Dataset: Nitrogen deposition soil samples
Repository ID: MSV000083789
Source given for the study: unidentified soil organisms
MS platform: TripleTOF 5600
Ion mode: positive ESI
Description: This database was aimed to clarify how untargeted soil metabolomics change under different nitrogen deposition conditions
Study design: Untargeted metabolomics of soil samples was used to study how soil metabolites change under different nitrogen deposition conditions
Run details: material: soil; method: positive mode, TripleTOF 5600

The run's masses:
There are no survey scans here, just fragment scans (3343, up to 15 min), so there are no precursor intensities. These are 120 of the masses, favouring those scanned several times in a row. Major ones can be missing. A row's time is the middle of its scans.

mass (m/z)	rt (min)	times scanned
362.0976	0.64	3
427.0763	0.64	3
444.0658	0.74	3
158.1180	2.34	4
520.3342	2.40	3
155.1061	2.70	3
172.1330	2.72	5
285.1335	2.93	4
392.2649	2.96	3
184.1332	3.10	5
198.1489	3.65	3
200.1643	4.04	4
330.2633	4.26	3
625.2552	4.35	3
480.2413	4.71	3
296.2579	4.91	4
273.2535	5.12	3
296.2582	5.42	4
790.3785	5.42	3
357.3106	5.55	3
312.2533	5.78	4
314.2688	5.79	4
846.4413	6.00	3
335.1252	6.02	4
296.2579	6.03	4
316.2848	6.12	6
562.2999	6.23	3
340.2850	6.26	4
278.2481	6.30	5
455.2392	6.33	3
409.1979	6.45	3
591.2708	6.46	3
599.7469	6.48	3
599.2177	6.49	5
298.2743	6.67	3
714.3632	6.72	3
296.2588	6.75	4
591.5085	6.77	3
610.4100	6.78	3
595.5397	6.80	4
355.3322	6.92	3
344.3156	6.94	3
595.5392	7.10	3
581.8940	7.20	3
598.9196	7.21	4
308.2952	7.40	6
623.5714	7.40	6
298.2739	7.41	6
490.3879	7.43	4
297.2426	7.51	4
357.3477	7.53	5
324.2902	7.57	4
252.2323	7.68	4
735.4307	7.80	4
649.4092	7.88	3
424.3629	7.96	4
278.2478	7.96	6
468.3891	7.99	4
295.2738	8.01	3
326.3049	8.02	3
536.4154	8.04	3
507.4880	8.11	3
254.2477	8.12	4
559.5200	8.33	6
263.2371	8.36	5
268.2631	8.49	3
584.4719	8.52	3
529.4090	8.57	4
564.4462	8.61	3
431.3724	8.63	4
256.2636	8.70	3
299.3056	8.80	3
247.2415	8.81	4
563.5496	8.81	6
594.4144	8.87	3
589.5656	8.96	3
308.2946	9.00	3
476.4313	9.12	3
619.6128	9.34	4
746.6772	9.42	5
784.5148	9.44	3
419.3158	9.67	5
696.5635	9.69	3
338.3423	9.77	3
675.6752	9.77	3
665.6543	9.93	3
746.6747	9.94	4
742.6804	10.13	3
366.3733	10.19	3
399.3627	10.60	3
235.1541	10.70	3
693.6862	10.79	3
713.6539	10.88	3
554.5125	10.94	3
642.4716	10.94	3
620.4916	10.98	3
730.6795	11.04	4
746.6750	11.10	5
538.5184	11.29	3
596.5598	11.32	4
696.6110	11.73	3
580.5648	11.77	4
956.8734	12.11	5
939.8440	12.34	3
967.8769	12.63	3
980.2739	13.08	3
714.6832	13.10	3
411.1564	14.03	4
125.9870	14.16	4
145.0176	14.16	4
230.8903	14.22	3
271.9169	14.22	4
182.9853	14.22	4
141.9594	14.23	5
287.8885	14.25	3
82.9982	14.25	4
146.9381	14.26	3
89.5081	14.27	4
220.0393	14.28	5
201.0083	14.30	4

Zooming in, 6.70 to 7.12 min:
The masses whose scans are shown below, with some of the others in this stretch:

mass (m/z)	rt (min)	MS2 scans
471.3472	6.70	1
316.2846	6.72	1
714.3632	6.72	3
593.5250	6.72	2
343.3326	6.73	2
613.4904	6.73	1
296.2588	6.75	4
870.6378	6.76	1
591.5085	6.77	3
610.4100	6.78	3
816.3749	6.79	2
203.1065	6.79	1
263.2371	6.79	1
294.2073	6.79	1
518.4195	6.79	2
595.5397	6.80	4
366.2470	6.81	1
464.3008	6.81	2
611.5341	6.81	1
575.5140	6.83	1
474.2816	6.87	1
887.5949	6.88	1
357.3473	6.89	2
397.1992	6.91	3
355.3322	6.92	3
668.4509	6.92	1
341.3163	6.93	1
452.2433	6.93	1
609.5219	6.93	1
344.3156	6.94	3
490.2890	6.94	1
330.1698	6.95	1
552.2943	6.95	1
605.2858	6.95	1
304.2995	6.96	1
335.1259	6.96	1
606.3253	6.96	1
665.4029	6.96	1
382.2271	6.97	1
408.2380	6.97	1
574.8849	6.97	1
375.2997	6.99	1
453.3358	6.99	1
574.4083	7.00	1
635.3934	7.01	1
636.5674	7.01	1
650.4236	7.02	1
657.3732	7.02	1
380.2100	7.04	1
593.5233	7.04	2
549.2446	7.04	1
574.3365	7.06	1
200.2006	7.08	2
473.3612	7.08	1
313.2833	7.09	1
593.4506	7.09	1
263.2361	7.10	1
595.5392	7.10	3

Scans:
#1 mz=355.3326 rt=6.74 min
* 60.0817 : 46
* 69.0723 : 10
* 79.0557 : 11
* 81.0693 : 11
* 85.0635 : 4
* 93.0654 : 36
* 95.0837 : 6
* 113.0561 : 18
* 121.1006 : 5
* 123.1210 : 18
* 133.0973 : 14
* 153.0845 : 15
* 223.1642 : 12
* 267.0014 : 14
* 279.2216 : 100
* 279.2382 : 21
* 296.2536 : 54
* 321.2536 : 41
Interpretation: Tentative composition C21H43N2O2+. This scan alone may not settle the call. Some main peaks are unassigned, so the spectrum may be mixed.

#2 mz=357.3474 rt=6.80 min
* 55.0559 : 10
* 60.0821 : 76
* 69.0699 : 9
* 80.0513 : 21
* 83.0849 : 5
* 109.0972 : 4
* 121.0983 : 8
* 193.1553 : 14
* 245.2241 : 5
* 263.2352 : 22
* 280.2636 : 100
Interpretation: Tentative composition C21H45N2O2+.

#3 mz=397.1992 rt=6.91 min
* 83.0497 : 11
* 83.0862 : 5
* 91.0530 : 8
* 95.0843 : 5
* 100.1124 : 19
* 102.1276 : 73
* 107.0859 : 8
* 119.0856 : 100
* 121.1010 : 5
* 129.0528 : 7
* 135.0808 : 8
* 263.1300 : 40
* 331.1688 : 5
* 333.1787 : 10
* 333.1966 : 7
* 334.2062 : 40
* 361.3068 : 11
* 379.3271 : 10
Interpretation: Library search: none. No confident formula. Small ions: 119.0856 C9H11+, 107.0859 C8H11+, 102.1276 C6H16N+, 100.1124 C6H14N+, 83.0497 C5H7O+.

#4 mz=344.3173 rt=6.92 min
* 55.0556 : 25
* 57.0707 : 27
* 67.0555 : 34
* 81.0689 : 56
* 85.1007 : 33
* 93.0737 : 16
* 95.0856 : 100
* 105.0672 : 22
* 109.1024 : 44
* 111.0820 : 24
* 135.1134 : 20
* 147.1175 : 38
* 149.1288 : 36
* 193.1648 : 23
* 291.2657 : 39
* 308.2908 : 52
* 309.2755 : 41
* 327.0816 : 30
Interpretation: Tentative composition C20H42NO3+. This scan alone may not settle the call.

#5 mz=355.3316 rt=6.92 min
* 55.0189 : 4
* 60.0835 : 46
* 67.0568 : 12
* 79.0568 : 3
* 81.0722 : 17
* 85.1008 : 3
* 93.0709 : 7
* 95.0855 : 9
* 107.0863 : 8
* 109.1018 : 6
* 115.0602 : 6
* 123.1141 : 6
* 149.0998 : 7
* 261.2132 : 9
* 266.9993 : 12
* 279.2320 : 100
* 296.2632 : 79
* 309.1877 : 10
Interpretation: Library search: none. No confident formula. Small ions: 109.1018 C8H13+, 107.0863 C8H11+, 95.0855 C7H11+, 93.0709 C7H9+.

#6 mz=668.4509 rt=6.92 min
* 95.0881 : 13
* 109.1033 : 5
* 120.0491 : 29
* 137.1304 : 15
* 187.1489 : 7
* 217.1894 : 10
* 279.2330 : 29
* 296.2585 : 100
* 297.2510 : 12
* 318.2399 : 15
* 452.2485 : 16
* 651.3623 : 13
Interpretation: Tentative composition C33H67NO10P+.
Peaks: 187.1489 = C14H19+; 279.2330 = C18H31O2+; 296.2585 = C18H34NO2+

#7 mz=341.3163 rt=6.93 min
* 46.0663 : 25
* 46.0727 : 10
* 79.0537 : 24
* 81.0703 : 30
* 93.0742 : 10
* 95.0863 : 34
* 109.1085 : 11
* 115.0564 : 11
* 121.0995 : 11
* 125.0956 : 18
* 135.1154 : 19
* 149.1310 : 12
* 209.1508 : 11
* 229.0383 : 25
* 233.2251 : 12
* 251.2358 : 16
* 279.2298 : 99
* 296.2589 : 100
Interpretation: Tentatively CC(C)CCC(CC(=O)NCCCN(C)C)C1CCOC(C)(C)C1 (C20H40N2O2, [M+H]+).

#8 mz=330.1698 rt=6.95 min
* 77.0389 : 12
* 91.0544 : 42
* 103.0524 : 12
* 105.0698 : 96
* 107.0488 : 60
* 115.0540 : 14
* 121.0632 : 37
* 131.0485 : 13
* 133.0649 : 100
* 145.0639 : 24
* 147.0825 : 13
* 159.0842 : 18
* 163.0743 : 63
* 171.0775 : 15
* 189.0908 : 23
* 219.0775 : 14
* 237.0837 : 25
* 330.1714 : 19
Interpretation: Tentatively c1cc(OCC2CO2)ccc1Cc1ccc(OCC2CO2)cc1 or a related isomer (C19H20O4, [M+NH4]+). Likely class: Benzene and substituted derivatives.
Peaks: 77.0389 = C6H5+; 91.0544 = C7H7+; 105.0698 = C8H9+; 107.0488 = C7H7O+; 115.0540 = C9H7+; 131.0485 = C9H7O+ (loss of C10H17NO3); 133.0649 = C9H9O+ (loss of C10H15NO3); 145.0639 = C10H9O+ (loss of C9H15NO3); 189.0908 = C12H13O2+ (loss of C7H11NO2); 330.1714 = C19H24NO4+ precursor
Structure candidates for C19H20O4 [M+NH4]+, most likely first: c1cc(OCC2CO2)ccc1Cc1ccc(OCC2CO2)cc1, p=0.30; c1ccc(OCC2CO2)c(Cc2ccccc2OCC2CO2)c1, p=0.12; c1ccc(OCC2CO2)c(Cc2ccc(OCC3CO3)cc2)c1, p=0.07; not listed, p=0.51

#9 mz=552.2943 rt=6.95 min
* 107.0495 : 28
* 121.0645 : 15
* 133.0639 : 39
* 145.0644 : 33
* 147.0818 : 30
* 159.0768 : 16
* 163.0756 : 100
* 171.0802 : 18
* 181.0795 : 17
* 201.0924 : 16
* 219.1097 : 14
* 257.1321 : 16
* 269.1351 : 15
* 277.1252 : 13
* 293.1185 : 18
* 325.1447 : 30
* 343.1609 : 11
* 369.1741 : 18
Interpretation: Tentative composition C32H42NO7+.
Peaks: 107.0495 = C7H7O+; 121.0645 = C8H9O+; 133.0639 = C9H9O+; 145.0644 = C10H9O+; 163.0756 = C10H11O2+; 171.0802 = C12H11O+; 201.0924 = C13H13O2+; 257.1321 = C20H17+; 293.1185 = C19H17O3+; 325.1447 = C20H21O4+; 343.1609 = C16H25NO7+•

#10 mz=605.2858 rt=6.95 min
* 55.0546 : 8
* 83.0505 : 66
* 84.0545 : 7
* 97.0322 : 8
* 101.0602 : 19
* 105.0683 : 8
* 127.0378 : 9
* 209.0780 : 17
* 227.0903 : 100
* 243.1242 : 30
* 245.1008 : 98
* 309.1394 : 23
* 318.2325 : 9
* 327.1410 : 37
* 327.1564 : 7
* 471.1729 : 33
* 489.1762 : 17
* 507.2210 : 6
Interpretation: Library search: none. No confident formula. Small ions: 101.0602 C5H9O2+, 55.0546 C4H7+.

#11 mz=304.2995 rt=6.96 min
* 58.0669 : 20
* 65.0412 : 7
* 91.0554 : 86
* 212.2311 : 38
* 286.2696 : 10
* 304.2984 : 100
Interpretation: The ion is C21H38N+.
Peaks: 91.0554 = C7H7+; 304.2984 = C21H38N+ precursor

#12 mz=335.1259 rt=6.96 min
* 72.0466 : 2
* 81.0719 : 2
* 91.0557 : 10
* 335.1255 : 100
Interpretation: The ion is C19H20NaO4+. Another ion of the same compound would help confirm this.

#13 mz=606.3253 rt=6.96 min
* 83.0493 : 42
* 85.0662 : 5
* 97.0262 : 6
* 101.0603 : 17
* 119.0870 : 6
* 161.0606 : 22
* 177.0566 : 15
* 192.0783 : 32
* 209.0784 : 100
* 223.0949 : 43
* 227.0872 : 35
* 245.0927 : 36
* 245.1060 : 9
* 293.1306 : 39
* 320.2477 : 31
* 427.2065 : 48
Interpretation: The ion is C32H48NO10+. This scan alone may not settle the call.

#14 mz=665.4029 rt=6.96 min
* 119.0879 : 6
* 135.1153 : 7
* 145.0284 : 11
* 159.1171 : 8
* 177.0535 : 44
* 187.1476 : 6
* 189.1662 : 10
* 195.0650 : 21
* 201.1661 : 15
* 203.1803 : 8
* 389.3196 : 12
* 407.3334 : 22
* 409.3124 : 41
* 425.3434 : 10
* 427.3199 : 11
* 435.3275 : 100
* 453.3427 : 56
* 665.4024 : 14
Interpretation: Likely formula C40H56O8 ([M+H]+, ion C40H57O8+). Likely class: Prenol lipids.
Peaks: 145.0284 = C9H5O2+; 159.1171 = C12H15+; 187.1476 = C14H19+; 195.0650 = C10H11O4+; 203.1803 = C15H23+; 389.3196 = C29H41+; 407.3334 = C29H43O+; 409.3124 = C28H41O2+; 425.3434 = C29H45O2+; 427.3199 = C28H43O3+; 435.3275 = C30H43O2+; 665.4024 = C40H57O8+ precursor
Structure candidates for C40H56O8 [M+H]+, most likely first: 3-O-trans-Feruloyleuscaphic acid, COc1cc(C=CC(=O)OC2C(O)CC3(C)C(CCC4(C)C3CC=C3C5C(C(=O)O)(CCC(C)C5(C)O)CCC34C)C2(C)C)ccc1O, p=0.08; COc1cc(C=CC(=O)OCC2(C)C(O)CCC3(C)C2CCC2(C)C3CC=C3C4C(C(=O)O)(CCC(C)C4(C)O)CCC32C)ccc1O, p=0.04; not listed, p=0.88

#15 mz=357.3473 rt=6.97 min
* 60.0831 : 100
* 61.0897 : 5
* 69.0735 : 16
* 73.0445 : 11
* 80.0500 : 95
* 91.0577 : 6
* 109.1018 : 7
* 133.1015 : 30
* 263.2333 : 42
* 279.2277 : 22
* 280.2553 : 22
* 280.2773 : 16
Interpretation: Tentative composition C21H45N2O2+. This scan alone may not settle the call. Some main peaks are unassigned, so the spectrum may be mixed.

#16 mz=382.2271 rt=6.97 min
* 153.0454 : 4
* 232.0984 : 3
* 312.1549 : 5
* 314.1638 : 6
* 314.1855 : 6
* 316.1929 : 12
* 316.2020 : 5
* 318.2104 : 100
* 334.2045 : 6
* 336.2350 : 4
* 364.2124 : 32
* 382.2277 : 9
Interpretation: Tentative composition C17H36NO6S+.
Peaks: 314.1638 = C12H28NO6S+ (loss of C5H8); 316.1929 = C16H30NO3S+; 318.2104 = C16H32NO3S+ (loss of CH2O2 + H2O); 334.2045 = C16H32NO4S+ (loss of CH4O2); 382.2277 = C17H36NO6S+ precursor

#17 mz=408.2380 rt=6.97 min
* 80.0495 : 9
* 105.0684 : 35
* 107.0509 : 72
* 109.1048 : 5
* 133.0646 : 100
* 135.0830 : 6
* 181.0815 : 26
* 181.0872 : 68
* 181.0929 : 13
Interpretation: The ion is C22H34NO6+. Another ion of the same compound would help confirm this.
Peaks: 80.0495 = C5H6N+; 133.0646 = C9H9O+; 181.0872 = C10H13O3+

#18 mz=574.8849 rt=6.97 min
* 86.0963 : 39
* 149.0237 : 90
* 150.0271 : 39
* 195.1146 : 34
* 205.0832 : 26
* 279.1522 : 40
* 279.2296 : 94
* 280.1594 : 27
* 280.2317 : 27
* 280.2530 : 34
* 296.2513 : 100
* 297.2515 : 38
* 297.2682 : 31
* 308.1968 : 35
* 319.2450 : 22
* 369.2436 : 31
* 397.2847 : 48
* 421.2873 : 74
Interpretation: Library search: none. No confident formula. Small ions: 86.0963 C5H12N+. Possible markers: 86.0963 (leucine or isoleucine immonium).

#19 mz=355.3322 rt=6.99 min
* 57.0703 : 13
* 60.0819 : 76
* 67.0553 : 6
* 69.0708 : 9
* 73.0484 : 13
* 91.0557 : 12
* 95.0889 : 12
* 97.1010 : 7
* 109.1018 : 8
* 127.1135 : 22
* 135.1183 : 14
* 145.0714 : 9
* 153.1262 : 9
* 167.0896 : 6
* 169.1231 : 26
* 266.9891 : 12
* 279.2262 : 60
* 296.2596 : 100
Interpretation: Tentative composition C21H43N2O2+. This scan alone may not settle the call.
Peaks: 57.0703 = C4H9+; 60.0819 = C3H10N+; 67.0553 = C5H7+; 69.0708 = C5H9+; 97.1010 = C7H13+; 109.1018 = C8H13+; 169.1231 = C10H17O2+ (loss of C11H26N2); 296.2596 = C18H34NO2+ (loss of C3H9N)

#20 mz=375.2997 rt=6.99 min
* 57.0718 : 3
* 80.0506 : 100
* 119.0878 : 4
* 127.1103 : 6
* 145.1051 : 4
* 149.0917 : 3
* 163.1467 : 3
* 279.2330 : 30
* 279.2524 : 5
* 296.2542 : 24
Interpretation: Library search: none. Ranked ion formulas (unconfirmed): C23H39N2O2+ 0.36. Small ions: 80.0506 C5H6N+.

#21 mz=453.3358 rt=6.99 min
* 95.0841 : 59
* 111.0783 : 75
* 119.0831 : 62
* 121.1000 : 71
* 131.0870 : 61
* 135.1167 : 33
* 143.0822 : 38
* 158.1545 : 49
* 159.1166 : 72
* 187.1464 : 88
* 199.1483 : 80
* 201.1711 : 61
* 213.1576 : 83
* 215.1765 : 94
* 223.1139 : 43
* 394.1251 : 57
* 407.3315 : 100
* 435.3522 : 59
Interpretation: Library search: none. No confident formula. Mass differences fit CH2O2 to 407.3315. Small ions: 159.1166 C12H15+, 158.1545 C9H20NO+, 135.1167 C10H15+.

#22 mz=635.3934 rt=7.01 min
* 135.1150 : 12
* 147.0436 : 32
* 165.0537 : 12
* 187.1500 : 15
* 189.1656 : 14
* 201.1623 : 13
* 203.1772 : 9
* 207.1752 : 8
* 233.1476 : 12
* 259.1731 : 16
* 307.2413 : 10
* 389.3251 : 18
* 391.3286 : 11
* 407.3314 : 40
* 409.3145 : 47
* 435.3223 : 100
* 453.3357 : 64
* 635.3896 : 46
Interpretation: Likely formula C39H54O7 ([M+H]+, ion C39H55O7+). Likely class: Prenol lipids.
Peaks: 147.0436 = C9H7O2+; 165.0537 = C9H9O3+; 207.1752 = C14H23O+; 307.2413 = C23H31+; 389.3251 = C22H45O5+; 407.3314 = C29H43O+; 409.3145 = C21H45O7+; 453.3357 = C30H45O3+ (loss of C9H10O4); 635.3896 = C39H55O7+ precursor

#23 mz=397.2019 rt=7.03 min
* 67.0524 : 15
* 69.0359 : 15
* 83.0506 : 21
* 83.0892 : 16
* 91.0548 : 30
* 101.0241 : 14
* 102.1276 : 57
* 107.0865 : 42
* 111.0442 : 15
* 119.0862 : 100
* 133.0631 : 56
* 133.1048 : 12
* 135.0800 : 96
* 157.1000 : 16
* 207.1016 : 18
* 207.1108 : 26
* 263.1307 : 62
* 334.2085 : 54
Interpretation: The ion is C24H29O5+. This scan alone may not settle the call.

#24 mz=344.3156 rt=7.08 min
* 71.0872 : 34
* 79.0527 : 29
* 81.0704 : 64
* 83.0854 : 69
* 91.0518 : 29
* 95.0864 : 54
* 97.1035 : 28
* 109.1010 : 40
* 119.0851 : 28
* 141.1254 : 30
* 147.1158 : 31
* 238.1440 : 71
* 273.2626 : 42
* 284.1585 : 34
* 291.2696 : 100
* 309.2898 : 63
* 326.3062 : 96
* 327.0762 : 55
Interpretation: The ion is C20H42NO3+. Some main peaks are unassigned, so the spectrum may be mixed.

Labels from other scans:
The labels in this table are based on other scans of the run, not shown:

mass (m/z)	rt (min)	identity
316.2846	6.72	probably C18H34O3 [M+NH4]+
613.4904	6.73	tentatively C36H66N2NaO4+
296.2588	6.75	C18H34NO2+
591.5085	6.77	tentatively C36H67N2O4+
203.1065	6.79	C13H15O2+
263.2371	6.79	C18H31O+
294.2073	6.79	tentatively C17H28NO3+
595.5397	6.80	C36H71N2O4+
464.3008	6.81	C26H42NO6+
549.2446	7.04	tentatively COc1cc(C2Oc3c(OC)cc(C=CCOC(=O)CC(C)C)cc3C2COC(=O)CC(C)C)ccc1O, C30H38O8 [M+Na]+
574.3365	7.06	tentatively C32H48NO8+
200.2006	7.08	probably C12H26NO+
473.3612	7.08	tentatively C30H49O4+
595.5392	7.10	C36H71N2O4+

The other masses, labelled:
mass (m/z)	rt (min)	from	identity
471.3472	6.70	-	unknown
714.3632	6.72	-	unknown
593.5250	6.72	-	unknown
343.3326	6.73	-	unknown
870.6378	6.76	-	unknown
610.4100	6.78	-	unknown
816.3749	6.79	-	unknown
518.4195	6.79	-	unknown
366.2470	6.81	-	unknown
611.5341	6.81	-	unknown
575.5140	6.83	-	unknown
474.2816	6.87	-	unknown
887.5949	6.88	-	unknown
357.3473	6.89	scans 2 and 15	tentatively C21H45N2O2+
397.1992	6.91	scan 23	probably C24H29O5+
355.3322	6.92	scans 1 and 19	tentatively C21H43N2O2+ (the spectrum may be mixed)
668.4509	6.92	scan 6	tentatively C33H67NO10P+
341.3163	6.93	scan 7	tentatively CC(C)CCC(CC(=O)NCCCN(C)C)C1CCOC(C)(C)C1, C20H40N2O2 [M+H]+
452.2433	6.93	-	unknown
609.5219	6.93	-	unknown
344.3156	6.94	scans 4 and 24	tentatively C20H42NO3+
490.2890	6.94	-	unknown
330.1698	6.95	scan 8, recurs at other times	tentatively c1cc(OCC2CO2)ccc1Cc1ccc(OCC2CO2)cc1 or an isomer, C19H20O4 [M+NH4]+, usually a lab contaminant (perhaps background, or a peak's tail)
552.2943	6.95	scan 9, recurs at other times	tentatively C32H42NO7+ (perhaps background, or a peak's tail)
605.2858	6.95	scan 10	unknown
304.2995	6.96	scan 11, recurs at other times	C21H38N+ (perhaps background, or a peak's tail)
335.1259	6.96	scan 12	probably C19H20NaO4+
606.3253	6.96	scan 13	probably C32H48NO10+
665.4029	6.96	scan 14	probably C40H56O8 [M+H]+
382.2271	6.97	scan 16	tentatively C17H36NO6S+
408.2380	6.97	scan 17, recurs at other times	probably C22H34NO6+ (perhaps background, or a peak's tail)
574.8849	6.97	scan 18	unknown
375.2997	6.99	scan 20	unknown
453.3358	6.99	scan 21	unknown
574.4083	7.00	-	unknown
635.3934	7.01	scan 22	probably C39H54O7 [M+H]+
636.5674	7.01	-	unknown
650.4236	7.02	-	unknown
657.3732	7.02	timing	probably [M+Na]+ of the molecule that gives 635.3934 (C39H54O7)
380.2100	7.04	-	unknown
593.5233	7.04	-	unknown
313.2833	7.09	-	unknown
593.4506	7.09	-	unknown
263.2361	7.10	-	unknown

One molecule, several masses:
- At 7.01 min, 2 masses probably come from one molecule, C39H54O7: 635.3934 [M+H]+ and 657.3732 [M+Na]+.